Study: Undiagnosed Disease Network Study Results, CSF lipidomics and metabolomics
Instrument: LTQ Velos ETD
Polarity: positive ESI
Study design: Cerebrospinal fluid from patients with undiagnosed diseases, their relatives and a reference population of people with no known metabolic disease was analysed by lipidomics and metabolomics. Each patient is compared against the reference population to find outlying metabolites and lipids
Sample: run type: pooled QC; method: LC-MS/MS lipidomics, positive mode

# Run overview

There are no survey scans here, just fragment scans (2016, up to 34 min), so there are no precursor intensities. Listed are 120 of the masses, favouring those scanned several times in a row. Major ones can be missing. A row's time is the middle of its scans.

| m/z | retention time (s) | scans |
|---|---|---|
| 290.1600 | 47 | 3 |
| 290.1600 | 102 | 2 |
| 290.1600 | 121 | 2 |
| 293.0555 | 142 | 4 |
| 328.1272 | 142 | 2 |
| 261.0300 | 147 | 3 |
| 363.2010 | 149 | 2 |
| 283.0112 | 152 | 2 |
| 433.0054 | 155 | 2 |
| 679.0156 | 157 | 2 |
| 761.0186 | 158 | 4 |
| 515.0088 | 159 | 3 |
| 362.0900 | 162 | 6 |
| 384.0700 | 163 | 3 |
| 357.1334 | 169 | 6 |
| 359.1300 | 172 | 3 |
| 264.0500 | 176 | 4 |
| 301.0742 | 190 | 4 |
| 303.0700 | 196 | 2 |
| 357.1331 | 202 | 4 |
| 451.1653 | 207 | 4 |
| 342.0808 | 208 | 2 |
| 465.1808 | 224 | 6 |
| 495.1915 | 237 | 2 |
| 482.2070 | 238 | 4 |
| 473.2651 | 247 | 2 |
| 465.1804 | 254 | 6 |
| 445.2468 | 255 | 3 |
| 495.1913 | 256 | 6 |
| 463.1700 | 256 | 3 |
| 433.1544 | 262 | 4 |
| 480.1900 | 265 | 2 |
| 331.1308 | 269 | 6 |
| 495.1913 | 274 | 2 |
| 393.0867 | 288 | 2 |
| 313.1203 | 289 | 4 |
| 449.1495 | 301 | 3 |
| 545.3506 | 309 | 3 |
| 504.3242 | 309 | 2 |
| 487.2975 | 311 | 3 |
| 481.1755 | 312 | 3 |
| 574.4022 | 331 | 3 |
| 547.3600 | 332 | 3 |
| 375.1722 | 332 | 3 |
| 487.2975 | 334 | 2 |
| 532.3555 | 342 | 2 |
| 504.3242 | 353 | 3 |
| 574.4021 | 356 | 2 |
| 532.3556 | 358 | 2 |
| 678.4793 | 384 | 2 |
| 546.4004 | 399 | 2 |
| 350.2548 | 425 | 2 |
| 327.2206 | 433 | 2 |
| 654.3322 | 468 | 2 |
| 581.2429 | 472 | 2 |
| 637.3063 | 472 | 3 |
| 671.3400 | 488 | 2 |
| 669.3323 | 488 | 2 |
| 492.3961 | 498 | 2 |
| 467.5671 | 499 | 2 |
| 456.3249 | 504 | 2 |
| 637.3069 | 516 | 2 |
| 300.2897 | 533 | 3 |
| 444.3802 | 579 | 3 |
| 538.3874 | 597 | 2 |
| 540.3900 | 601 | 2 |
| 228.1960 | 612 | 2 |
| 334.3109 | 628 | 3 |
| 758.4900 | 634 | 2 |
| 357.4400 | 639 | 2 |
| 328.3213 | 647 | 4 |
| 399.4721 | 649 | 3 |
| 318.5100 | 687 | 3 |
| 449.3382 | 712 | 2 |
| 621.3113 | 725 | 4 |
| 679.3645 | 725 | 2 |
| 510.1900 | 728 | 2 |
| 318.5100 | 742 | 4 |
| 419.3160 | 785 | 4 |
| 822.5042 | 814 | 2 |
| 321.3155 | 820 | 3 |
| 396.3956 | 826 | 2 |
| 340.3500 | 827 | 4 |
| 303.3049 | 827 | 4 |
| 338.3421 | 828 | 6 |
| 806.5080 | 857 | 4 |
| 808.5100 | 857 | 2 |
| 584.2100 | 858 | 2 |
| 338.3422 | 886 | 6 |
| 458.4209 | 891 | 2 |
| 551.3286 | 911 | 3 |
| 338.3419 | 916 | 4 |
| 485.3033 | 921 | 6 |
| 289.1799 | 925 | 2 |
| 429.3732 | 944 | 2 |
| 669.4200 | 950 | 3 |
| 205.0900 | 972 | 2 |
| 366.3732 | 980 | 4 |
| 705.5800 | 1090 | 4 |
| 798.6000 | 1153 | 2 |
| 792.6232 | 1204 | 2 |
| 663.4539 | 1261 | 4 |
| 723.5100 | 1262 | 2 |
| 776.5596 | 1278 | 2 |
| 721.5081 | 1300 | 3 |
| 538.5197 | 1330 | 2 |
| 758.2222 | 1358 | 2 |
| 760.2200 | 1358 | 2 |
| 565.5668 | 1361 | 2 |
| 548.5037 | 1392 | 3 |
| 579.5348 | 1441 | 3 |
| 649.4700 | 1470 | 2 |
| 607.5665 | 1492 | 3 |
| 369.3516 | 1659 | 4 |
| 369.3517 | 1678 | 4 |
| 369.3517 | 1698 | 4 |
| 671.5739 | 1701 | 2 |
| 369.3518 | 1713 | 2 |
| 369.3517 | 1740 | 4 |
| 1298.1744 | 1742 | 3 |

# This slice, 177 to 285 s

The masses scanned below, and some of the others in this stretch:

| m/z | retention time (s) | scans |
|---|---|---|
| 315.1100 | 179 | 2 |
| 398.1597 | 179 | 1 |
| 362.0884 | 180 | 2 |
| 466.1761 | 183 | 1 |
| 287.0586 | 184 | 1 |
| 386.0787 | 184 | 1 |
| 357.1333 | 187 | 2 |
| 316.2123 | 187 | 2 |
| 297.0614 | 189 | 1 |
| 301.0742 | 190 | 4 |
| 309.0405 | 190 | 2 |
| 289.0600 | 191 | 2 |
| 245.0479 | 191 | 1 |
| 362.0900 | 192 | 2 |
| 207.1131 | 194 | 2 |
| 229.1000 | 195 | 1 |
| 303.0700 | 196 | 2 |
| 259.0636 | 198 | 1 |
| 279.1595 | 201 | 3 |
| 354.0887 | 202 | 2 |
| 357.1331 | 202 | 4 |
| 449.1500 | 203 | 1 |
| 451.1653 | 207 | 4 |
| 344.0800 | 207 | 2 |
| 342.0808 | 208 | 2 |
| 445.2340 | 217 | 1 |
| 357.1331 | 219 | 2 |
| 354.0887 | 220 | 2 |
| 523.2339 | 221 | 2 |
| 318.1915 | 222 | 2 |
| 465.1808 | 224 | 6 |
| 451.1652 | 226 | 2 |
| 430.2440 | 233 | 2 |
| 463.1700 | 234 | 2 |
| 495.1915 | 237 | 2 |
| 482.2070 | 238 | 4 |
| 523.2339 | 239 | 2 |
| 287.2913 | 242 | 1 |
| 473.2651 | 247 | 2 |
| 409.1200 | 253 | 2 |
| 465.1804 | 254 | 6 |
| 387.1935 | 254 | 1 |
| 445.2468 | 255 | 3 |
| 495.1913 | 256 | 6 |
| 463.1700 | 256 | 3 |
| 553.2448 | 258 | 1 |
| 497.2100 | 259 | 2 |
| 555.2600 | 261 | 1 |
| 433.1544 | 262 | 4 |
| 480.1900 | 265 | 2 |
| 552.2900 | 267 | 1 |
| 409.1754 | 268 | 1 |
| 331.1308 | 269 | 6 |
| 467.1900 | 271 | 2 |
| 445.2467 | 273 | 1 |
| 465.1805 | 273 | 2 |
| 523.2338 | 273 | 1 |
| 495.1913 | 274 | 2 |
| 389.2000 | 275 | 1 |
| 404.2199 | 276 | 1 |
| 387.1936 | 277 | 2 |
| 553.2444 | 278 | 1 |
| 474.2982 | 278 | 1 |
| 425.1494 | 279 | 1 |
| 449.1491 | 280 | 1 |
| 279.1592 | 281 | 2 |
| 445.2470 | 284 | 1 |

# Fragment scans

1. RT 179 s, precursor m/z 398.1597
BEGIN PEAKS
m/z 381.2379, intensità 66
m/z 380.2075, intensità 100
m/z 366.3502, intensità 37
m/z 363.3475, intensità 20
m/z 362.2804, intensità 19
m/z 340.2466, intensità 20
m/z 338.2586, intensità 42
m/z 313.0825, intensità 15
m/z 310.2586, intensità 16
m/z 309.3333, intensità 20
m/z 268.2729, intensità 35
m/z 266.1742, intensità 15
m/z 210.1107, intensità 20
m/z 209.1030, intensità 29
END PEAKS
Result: Composition C14H28N3O8S+; not identified further. This ion alone may not settle the call.

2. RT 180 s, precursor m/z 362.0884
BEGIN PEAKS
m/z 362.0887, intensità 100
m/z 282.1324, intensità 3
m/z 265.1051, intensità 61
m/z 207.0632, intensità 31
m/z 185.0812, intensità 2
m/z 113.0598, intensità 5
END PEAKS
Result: Level 2: topiramate | C12H21NO8S | [M+Na]+ | CC1(C)OC2COC3(COS(N)(=O)=O)OC(C)(C)OC3C2O1 Regioisomers cannot be ruled out by MS2. (Organoheterocyclic compounds / Dioxolopyrans).
Peak formulas, by exact mass: 113.0598: C6H9O2+; 185.0812: C9H13O4+ loss of C3H8NNaO4S; 207.0632: C9H12NaO4+ loss of C3H9NO4S; 265.1051: C12H18NaO5+ loss of H3NO3S; 282.1324: C12H21NNaO5+ loss of SO3; 362.0887: C12H21NNaO8S+ precursor

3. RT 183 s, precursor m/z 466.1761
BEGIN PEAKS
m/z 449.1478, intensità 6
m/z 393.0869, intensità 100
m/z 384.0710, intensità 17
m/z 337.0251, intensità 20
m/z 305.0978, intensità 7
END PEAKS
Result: Tentative formulas, best first: C28H24N3O4+, score 0.64. Assuming C28H24N3O4+: peaks explained: 393.0869 C24H13N2O4+, 305.0978 C23H13O+.

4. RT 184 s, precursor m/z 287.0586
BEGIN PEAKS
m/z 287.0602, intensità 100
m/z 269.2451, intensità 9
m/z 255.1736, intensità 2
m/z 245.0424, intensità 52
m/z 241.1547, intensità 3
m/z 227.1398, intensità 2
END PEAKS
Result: Tentative composition C15H12ClN2O2+.

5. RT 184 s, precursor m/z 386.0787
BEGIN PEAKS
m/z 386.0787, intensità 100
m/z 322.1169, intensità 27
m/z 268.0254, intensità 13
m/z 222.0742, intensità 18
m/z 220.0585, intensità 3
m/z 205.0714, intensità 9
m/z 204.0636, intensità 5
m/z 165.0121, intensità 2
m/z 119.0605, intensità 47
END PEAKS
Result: [M+H]+ of C16H14F3N3O3S, probably Cc1c(OCC(F)(F)F)ccnc1CS(=O)(=O)c1nc2ccccc2[nH]1. (p = 0.86). Class: Benzimidazoles.
Peak formulas, by exact mass: 119.0605: C7H7N2+ (piece *c1nc2ccccc2[nH]1); 165.0121: C7H5N2OS+; 204.0636: C9H9F3NO+ (piece *Cc1nccc(OCC(F)(F)F)c1C); 205.0714: C9H10F3NO+•; 322.1169: C16H15F3N3O+ loss of O2S; 386.0787: C16H15F3N3O3S+ precursor
Candidates for C16H14F3N3O3S [M+H]+, with the chance of each: 86% Cc1c(OCC(F)(F)F)ccnc1CS(=O)(=O)c1nc2ccccc2[nH]1; 6% Cc1c(OCC(F)(F)F)cc[n+]([O-])c1CS(=O)c1nc2ccccc2[nH]1; 8% something else

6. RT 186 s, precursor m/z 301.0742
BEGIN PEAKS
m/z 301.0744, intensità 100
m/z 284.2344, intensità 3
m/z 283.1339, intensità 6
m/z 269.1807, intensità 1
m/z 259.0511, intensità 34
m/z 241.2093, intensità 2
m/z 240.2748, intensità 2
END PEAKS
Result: Tentative composition C16H14ClN2O2+. This scan alone may not settle the call.

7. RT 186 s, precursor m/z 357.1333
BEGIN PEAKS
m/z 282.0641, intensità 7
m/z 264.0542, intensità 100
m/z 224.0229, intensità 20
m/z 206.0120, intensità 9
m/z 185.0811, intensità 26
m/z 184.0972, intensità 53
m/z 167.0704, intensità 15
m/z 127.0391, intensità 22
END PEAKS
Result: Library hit: topiramate; C12H21NO8S; [M+NH4]+; CC1(C)OC2COC3(COS(N)(=O)=O)OC(C)(C)OC3C2O1. Stereochemistry is not determined. Compound class: Dioxolopyrans.
Peak formulas, by exact mass: 127.0391: C6H7O3+; 167.0704: C9H11O3+; 184.0972: C9H14NO3+; 185.0811: C9H13O4+; 224.0229: C6H10NO6S+ loss of C6H15NO2; 264.0542: C9H14NO6S+; 282.0641: C9H16NO7S+ loss of C3H9NO

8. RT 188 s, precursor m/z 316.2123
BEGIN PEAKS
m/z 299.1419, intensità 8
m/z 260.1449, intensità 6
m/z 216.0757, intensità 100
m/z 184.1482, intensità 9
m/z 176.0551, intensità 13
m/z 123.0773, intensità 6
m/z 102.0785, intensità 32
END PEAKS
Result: Composition C16H30NO5+; not identified further. This scan alone may not settle the call. Much of the strong signal is not assigned to this ion.

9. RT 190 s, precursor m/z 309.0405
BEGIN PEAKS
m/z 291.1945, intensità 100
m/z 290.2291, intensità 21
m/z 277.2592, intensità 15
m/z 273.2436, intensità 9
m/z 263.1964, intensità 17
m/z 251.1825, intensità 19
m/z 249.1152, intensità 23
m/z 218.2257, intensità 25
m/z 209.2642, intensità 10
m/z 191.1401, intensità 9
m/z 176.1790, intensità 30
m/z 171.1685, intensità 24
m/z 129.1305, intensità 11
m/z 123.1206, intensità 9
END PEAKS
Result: Tentative composition C15H11ClN2NaO2+. This ion alone may not settle the call.

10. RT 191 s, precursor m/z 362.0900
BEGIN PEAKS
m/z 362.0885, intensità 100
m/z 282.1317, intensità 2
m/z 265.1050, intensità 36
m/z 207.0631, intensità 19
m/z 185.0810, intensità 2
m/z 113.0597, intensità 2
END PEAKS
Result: [M+Na]+, C12H21NO8S, O1C(C)(C)OC2C3OC(C)(C)OC3COC12COS(N)(=O)=O, topiramate [level 2] Regioisomers cannot be ruled out by MS2. Compound class: Organoheterocyclic compounds / Dioxolopyrans.
Peak formulas, by exact mass: 113.0597: C6H9O2+; 185.0810: C9H13O4+ loss of C3H8NNaO4S; 207.0631: C9H12NaO4+ loss of C3H9NO4S; 265.1050: C12H18NaO5+ loss of H3NO3S; 282.1317: C12H21NNaO5+ loss of SO3; 362.0885: C12H21NNaO8S+ precursor

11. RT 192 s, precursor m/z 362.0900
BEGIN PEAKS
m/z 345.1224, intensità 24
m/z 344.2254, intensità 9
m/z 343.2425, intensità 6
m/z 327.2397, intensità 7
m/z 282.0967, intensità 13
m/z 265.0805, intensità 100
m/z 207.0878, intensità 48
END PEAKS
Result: Likely topiramate, CC1(C)OC2COC3(COS(N)(=O)=O)OC(C)(C)OC3C2O1 or a close isomer (C12H21NO8S, [M+Na]+). (p = 0.86) Class: Dioxolopyrans. This scan alone may not settle the call.

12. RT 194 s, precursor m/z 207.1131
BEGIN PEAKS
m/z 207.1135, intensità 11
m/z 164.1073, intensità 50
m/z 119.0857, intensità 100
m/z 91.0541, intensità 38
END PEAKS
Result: Pheneturide, CCC(C(=O)NC(N)=O)c1ccccc1; C11H14N2O2, [M+H]+. No standard was run. (p = 0.91).
Peak formulas, by exact mass: 91.0541: C7H7+ benzyl/tropylium; 119.0857: C9H11+ (piece *C(CC)c1ccccc1); 164.1073: C10H14NO+ loss of HNCO; 207.1135: C11H15N2O2+ precursor
Candidates for C11H14N2O2 [M+H]+, with the chance of each: 91% Pheneturide, CCC(C(=O)NC(N)=O)c1ccccc1; 3% N-carbamoyl-2-methyl-3-phenylpropanamide, CC(Cc1ccccc1)C(=O)NC(N)=O; 6% something else

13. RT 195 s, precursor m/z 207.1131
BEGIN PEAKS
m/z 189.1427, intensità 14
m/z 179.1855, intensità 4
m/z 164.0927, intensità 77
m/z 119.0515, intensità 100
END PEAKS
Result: Tentative composition C11H15N2O2+. Much of the strong signal is not assigned to this ion.

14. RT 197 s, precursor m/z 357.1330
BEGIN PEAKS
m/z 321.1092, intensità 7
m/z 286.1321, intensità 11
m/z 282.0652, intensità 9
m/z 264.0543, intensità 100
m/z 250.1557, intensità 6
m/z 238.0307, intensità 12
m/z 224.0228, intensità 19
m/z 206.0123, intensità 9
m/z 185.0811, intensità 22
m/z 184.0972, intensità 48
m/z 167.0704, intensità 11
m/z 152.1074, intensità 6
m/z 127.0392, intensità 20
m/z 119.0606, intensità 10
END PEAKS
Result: Tentative: topiramate (C12H21NO8S, [M+NH4]+), CC1(C)OC2COC3(COS(N)(=O)=O)OC(C)(C)OC3C2O1, or a close isomer. (Organoheterocyclic compounds / Dioxolopyrans).
Peak formulas, by exact mass: 127.0392: C6H7O3+; 167.0704: C9H11O3+; 184.0972: C9H14NO3+; 185.0811: C9H13O4+; 224.0228: C6H10NO6S+ loss of C6H15NO2; 264.0543: C9H14NO6S+; 282.0652: C9H16NO7S+ loss of C3H9NO

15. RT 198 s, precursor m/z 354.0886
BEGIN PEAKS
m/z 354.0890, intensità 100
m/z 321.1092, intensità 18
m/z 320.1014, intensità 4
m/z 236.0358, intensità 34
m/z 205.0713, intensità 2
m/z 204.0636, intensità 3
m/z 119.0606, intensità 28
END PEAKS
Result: [M+H]+ of C16H14F3N3OS, probably Cc1c(OCC(F)(F)F)ccnc1CSc1nc2ccccc2[nH]1. (p = 0.81). Class: Benzimidazoles.
Peak formulas, by exact mass: 119.0606: C7H7N2+ (piece *c1nc2ccccc2[nH]1); 204.0636: C9H9F3NO+ (piece *Cc1nccc(OCC(F)(F)F)c1C); 236.0358: C9H9F3NOS+ (piece *SCc1nccc(OCC(F)(F)F)c1C); 320.1014: C16H13F3N3O+ loss of H2S; 321.1092: C16H14F3N3O+•; 354.0890: C16H15F3N3OS+ precursor
Candidates for C16H14F3N3OS [M+H]+, with the chance of each: 81% Cc1c(OCC(F)(F)F)ccnc1CSc1nc2ccccc2[nH]1; 19% something else

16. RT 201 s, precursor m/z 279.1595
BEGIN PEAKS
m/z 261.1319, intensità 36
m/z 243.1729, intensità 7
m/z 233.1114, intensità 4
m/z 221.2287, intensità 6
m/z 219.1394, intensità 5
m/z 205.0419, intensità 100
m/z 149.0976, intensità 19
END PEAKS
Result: Composition C16H23O4+; not identified further. This scan alone may not settle the call. Much of the strong signal is not assigned to this ion.

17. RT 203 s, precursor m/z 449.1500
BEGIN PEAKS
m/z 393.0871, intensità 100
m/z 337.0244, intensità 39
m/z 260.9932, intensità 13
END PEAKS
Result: Neutral losses: C4H8 to 393.0871. Tentative formulas, best first: C19H31O8P2+, score 0.17.

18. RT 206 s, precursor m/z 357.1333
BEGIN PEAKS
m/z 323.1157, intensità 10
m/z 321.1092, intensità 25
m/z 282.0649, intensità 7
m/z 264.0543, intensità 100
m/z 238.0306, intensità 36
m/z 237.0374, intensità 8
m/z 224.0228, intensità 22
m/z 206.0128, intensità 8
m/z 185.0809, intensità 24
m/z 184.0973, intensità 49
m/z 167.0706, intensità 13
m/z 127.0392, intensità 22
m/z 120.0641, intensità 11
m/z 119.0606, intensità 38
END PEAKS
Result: C12H21NO8S, [M+NH4]+: topiramate or an isomer (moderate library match). CC1(C)OC2COC3(COS(N)(=O)=O)OC(C)(C)OC3C2O1. Belongs to Organoheterocyclic compounds / Dioxolopyrans.
Peak formulas, by exact mass: 127.0392: C6H7O3+; 167.0706: C9H11O3+; 184.0973: C9H14NO3+; 185.0809: C9H13O4+; 224.0228: C6H10NO6S+ loss of C6H15NO2; 264.0543: C9H14NO6S+; 282.0649: C9H16NO7S+ loss of C3H9NO

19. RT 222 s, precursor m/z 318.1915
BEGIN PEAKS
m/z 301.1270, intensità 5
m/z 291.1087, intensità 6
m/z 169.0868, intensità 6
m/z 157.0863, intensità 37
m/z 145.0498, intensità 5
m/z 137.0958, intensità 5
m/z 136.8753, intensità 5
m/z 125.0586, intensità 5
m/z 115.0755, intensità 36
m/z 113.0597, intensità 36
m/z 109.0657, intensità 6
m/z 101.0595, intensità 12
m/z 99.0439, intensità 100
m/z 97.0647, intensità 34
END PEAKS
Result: C15H28NO6+; most likely C15H24O6 as [M+NH4]+. No structure assigned. (p = 0.91).
Peak formulas, by exact mass: 97.0647: C6H9O+; 99.0439: C5H7O2+; 101.0595: C5H9O2+; 109.0657: C7H9O+; 113.0597: C6H9O2+; 115.0755: C6H11O2+; 137.0958: C9H13O+ loss of C6H15NO5; 145.0498: C6H9O4+ loss of C9H19NO2; 157.0863: C8H13O3+ loss of C7H15NO3; 169.0868: C9H13O3+ loss of C6H15NO3

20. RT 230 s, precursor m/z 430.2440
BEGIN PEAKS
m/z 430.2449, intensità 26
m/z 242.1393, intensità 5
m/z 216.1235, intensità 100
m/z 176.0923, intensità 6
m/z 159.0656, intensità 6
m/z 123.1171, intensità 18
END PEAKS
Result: Composition C21H36NO8+; not identified further. (p = 0.99). Class: Carboxylic acids and derivatives.
Peak formulas, by exact mass: 123.1171: C9H15+; 159.0656: C7H11O4+; 176.0923: C7H14NO4+; 216.1235: C10H18NO4+; 242.1393: C12H20NO4+ loss of C9H16O4; 430.2449: C21H36NO8+ precursor

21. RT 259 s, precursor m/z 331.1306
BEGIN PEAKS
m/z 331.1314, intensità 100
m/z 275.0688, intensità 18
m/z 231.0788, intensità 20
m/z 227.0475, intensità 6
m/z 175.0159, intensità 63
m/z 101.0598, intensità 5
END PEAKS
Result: Tentative composition C15H24O6P+. (p = 0.50).
Peak formulas, by exact mass: 101.0598: C5H9O2+; 175.0159: C6H8O4P+ loss of C9H16O2; 227.0475: C10H12O4P+ loss of C5H12O2; 231.0788: C10H16O4P+ loss of C5H8O2; 275.0688: C11H16O6P+ loss of C4H8; 331.1314: C15H24O6P+ precursor
Candidates for C15H23O6P [M+H]+, with the chance of each: 15% CCCCOP(=O)(OCC1(CO)COC1)Oc1ccccc1 (in silico); 85% something else

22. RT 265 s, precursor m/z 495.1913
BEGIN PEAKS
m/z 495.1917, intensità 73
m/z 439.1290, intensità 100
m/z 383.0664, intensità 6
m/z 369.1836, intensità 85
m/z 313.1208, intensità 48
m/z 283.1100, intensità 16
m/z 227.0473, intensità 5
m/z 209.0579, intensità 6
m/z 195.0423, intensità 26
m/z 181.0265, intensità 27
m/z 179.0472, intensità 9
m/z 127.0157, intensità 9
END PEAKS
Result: Neutral losses: C4H8 to 439.1290. Tentative formulas, best first: C21H37O9P2+, score 0.80. Top candidate: [M+H]+ of C21H36O9P2. Assuming C21H37O9P2+: peaks explained: 439.1290 C17H29O9P2+, 383.0664 C13H21O9P2+, 369.1836 C19H30O5P+, 313.1208 C15H22O5P+, 283.1100 C14H20O4P+, 227.0473 C10H12O4P+, 209.0579 C7H14O5P+, 195.0423 C6H12O5P+, 181.0265 C5H10O5P+, 179.0472 C6H12O4P+, 127.0157 C2H8O4P+.

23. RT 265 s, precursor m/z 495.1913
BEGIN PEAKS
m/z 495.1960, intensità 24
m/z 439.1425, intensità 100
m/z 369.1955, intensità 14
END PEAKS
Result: Tentative formulas, best first: C30H27N2O5+, score 0.23.

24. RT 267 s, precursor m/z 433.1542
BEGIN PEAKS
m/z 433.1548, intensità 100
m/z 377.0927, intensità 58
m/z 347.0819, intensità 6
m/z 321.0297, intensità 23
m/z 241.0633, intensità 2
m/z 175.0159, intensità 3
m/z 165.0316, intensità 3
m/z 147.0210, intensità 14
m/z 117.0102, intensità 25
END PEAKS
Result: Tentative composition C19H31O7P2+. (p = 0.54).
Peak formulas, by exact mass: 147.0210: C5H8O3P+; 165.0316: C5H10O4P+; 175.0159: C6H8O4P+; 241.0633: C11H14O4P+ loss of C8H17O3P; 321.0297: C11H15O7P2+ loss of C8H16; 347.0819: C14H21O6P2+ loss of C5H10O; 377.0927: C15H23O7P2+ loss of C4H8; 433.1548: C19H31O7P2+ precursor
Candidates for C19H30O7P2 [M+H]+, with the chance of each: 16% CC(C)(C)c1ccc(OP2(=O)OCC3(COP(=O)(O)C3)CO2)c(C(C)(C)C)c1 (in silico); 84% something else

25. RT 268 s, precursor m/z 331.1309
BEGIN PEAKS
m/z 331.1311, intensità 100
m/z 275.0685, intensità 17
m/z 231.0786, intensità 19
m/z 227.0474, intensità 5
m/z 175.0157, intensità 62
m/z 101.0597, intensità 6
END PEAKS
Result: Tentative composition C15H24O6P+. (p = 0.50).
Peak formulas, by exact mass: 101.0597: C5H9O2+; 175.0157: C6H8O4P+ loss of C9H16O2; 227.0474: C10H12O4P+ loss of C5H12O2; 231.0786: C10H16O4P+ loss of C5H8O2; 275.0685: C11H16O6P+ loss of C4H8; 331.1311: C15H24O6P+ precursor
Candidates for C15H23O6P [M+H]+, with the chance of each: 15% CCCCOP(=O)(OCC1(CO)COC1)Oc1ccccc1 (in silico); 85% something else

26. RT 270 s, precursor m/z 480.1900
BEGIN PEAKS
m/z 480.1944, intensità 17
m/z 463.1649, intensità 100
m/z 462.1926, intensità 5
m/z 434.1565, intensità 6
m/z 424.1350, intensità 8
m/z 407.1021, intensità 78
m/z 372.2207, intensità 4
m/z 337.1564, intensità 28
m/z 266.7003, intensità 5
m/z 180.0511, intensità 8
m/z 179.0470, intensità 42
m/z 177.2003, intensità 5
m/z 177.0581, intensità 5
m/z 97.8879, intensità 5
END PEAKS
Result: Neutral losses: NH3 to 463.1649. Tentative formulas, best first: C23H31ClN3O6+, score 0.30; C27H27N3NaO4+, score 0.09.

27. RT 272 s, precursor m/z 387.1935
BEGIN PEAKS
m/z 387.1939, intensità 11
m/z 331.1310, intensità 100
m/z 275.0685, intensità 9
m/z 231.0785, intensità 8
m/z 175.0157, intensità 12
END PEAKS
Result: Tentative composition C22H23N6O+. This ion alone may not settle the call. (p = 0.54).
Peak formulas, by exact mass: 331.1310: C18H15N6O+ loss of C4H8; 387.1939: C22H23N6O+ precursor

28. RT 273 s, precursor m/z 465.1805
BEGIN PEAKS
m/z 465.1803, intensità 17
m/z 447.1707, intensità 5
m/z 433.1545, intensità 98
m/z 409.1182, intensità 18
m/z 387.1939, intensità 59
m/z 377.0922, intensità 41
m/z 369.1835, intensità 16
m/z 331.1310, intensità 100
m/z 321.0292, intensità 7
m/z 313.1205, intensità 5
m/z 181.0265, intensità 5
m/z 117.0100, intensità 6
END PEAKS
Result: Neutral losses: CH4O to 433.1545, C4H8 to 409.1182. Tentative formulas, best first: C20H35O8P2+, score 0.63. Top candidate: [M+H]+ of C20H34O8P2. Assuming C20H35O8P2+: peaks explained: 447.1707 C20H33O7P2+, 433.1545 C19H31O7P2+, 409.1182 C16H27O8P2+, 377.0922 C15H23O7P2+, 369.1835 C19H30O5P+, 321.0292 C11H15O7P2+, 313.1205 C15H22O5P+, 181.0265 C5H10O5P+.

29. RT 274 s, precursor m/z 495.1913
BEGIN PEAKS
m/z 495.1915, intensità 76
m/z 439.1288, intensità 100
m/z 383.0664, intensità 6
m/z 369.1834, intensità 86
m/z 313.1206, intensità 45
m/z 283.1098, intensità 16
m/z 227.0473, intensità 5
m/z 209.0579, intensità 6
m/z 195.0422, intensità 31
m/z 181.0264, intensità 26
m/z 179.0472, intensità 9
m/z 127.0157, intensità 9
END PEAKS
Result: Neutral losses: C4H8 to 439.1288. Tentative formulas, best first: C21H37O9P2+, score 0.80. Top candidate: [M+H]+ of C21H36O9P2. Assuming C21H37O9P2+: assigned product ions: 439.1288 C17H29O9P2+, 383.0664 C13H21O9P2+, 369.1834 C19H30O5P+, 313.1206 C15H22O5P+, 283.1098 C14H20O4P+, 227.0473 C10H12O4P+, 209.0579 C7H14O5P+, 195.0422 C6H12O5P+, 181.0264 C5H10O5P+, 179.0472 C6H12O4P+, 127.0157 C2H8O4P+.

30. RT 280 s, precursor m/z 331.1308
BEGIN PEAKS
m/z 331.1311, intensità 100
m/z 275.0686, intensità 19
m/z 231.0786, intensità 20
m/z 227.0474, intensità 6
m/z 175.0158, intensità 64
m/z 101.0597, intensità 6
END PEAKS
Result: Tentative composition C15H24O6P+. (p = 0.50).
Peak formulas, by exact mass: 101.0597: C5H9O2+; 175.0158: C6H8O4P+ loss of C9H16O2; 227.0474: C10H12O4P+ loss of C5H12O2; 231.0786: C10H16O4P+ loss of C5H8O2; 275.0686: C11H16O6P+ loss of C4H8; 331.1311: C15H24O6P+ precursor
Candidates for C15H23O6P [M+H]+, with the chance of each: 15% CCCCOP(=O)(OCC1(CO)COC1)Oc1ccccc1 (in silico); 85% something else

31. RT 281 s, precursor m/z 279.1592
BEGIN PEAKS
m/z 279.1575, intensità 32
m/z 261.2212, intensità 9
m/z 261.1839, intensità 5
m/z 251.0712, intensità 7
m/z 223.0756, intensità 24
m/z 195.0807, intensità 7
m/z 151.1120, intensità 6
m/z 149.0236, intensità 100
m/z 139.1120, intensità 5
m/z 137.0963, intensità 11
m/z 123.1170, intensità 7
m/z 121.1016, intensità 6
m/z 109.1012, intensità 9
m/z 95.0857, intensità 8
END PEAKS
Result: C16H23O4+; most likely C16H22O4 as [M+H]+. No structure assigned. (p = 1.00). Class: Benzene and substituted derivatives.
Peak formulas, by exact mass: 95.0857: C7H11+ loss of C9H12O4; 109.1012: C8H13+ loss of C8H10O4; 121.1016: C9H13+ loss of C7H10O4; 123.1170: C9H15+ loss of C7H8O4; 137.0963: C9H13O+ loss of C7H10O3; 139.1120: C9H15O+ loss of C7H8O3; 149.0236: C8H5O3+ loss of C8H18O; 151.1120: C10H15O+ loss of C6H8O3; 195.0807: C14H11O+; 279.1575: C16H23O4+ precursor

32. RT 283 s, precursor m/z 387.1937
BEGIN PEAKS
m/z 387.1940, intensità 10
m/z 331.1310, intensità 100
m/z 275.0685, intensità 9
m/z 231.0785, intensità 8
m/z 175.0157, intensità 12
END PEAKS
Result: Neutral losses: C4H8 to 331.1310. Tentative formulas, best first: C19H32O6P+, score 0.46.

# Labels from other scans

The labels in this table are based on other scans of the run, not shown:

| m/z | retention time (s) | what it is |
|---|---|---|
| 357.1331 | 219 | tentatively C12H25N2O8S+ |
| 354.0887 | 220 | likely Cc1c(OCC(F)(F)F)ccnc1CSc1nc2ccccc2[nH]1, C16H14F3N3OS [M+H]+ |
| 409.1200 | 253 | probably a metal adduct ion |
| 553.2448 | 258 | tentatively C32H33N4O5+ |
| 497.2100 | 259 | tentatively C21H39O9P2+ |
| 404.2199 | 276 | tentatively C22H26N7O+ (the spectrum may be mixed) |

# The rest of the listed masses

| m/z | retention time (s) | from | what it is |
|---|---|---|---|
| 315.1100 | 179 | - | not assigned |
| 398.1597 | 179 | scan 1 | probably C14H28N3O8S+ |
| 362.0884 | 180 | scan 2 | putatively topiramate or an isomer, C12H21NO8S [M+Na]+ |
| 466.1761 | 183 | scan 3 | not assigned |
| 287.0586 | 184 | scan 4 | tentatively C15H12ClN2O2+ |
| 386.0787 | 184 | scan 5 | likely Cc1c(OCC(F)(F)F)ccnc1CS(=O)(=O)c1nc2ccccc2[nH]1, C16H14F3N3O3S [M+H]+ |
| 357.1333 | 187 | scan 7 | putatively topiramate or an isomer, C12H21NO8S [M+NH4]+ |
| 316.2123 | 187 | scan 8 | probably C16H30NO5+ (the spectrum may be mixed) |
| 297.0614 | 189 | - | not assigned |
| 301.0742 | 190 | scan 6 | tentatively C16H14ClN2O2+ |
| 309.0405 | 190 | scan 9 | tentatively C15H11ClN2NaO2+ |
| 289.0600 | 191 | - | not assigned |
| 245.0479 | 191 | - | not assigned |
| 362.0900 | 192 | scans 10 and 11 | putatively topiramate or an isomer, C12H21NO8S [M+Na]+ |
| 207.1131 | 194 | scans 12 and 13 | Pheneturide, C11H14N2O2 [M+H]+ |
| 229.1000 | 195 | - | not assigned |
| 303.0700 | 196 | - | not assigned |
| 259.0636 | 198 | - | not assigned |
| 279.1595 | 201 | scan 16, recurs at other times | probably C16H23O4+ (the spectrum may be mixed) (perhaps background, or a peak's tail) |
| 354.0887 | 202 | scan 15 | likely Cc1c(OCC(F)(F)F)ccnc1CSc1nc2ccccc2[nH]1, C16H14F3N3OS [M+H]+ |
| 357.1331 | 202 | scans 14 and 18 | tentatively topiramate or an isomer, C12H21NO8S [M+NH4]+ |
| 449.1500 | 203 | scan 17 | not assigned |
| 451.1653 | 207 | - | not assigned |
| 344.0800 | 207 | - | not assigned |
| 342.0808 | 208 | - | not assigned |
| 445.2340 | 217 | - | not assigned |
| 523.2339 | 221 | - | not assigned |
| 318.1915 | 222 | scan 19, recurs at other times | probably C15H24O6 [M+NH4]+ (perhaps background, or a peak's tail) |
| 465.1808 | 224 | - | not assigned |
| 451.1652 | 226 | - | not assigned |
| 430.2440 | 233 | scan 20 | C21H36NO8+ |
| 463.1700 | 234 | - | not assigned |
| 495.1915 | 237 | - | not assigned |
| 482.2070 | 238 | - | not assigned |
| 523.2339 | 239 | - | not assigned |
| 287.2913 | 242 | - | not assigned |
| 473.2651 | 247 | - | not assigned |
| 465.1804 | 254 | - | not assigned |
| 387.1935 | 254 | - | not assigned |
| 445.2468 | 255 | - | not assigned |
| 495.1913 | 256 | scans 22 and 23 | not assigned |
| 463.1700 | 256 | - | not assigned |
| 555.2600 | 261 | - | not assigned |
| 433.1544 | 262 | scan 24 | tentatively C19H31O7P2+ |
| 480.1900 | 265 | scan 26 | not assigned |
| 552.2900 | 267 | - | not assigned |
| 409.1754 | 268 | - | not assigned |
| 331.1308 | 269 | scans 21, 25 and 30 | tentatively C15H24O6P+ |
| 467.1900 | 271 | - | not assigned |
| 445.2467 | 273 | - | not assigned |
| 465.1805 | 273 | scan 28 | not assigned |
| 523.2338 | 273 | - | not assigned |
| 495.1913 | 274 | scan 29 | not assigned |
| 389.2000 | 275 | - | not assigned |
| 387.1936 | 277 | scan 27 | tentatively C22H23N6O+ |
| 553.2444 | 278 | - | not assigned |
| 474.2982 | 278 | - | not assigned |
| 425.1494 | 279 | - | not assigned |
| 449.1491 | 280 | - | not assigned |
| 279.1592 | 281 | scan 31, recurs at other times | probably C16H22O4 [M+H]+ (perhaps background, or a peak's tail) |
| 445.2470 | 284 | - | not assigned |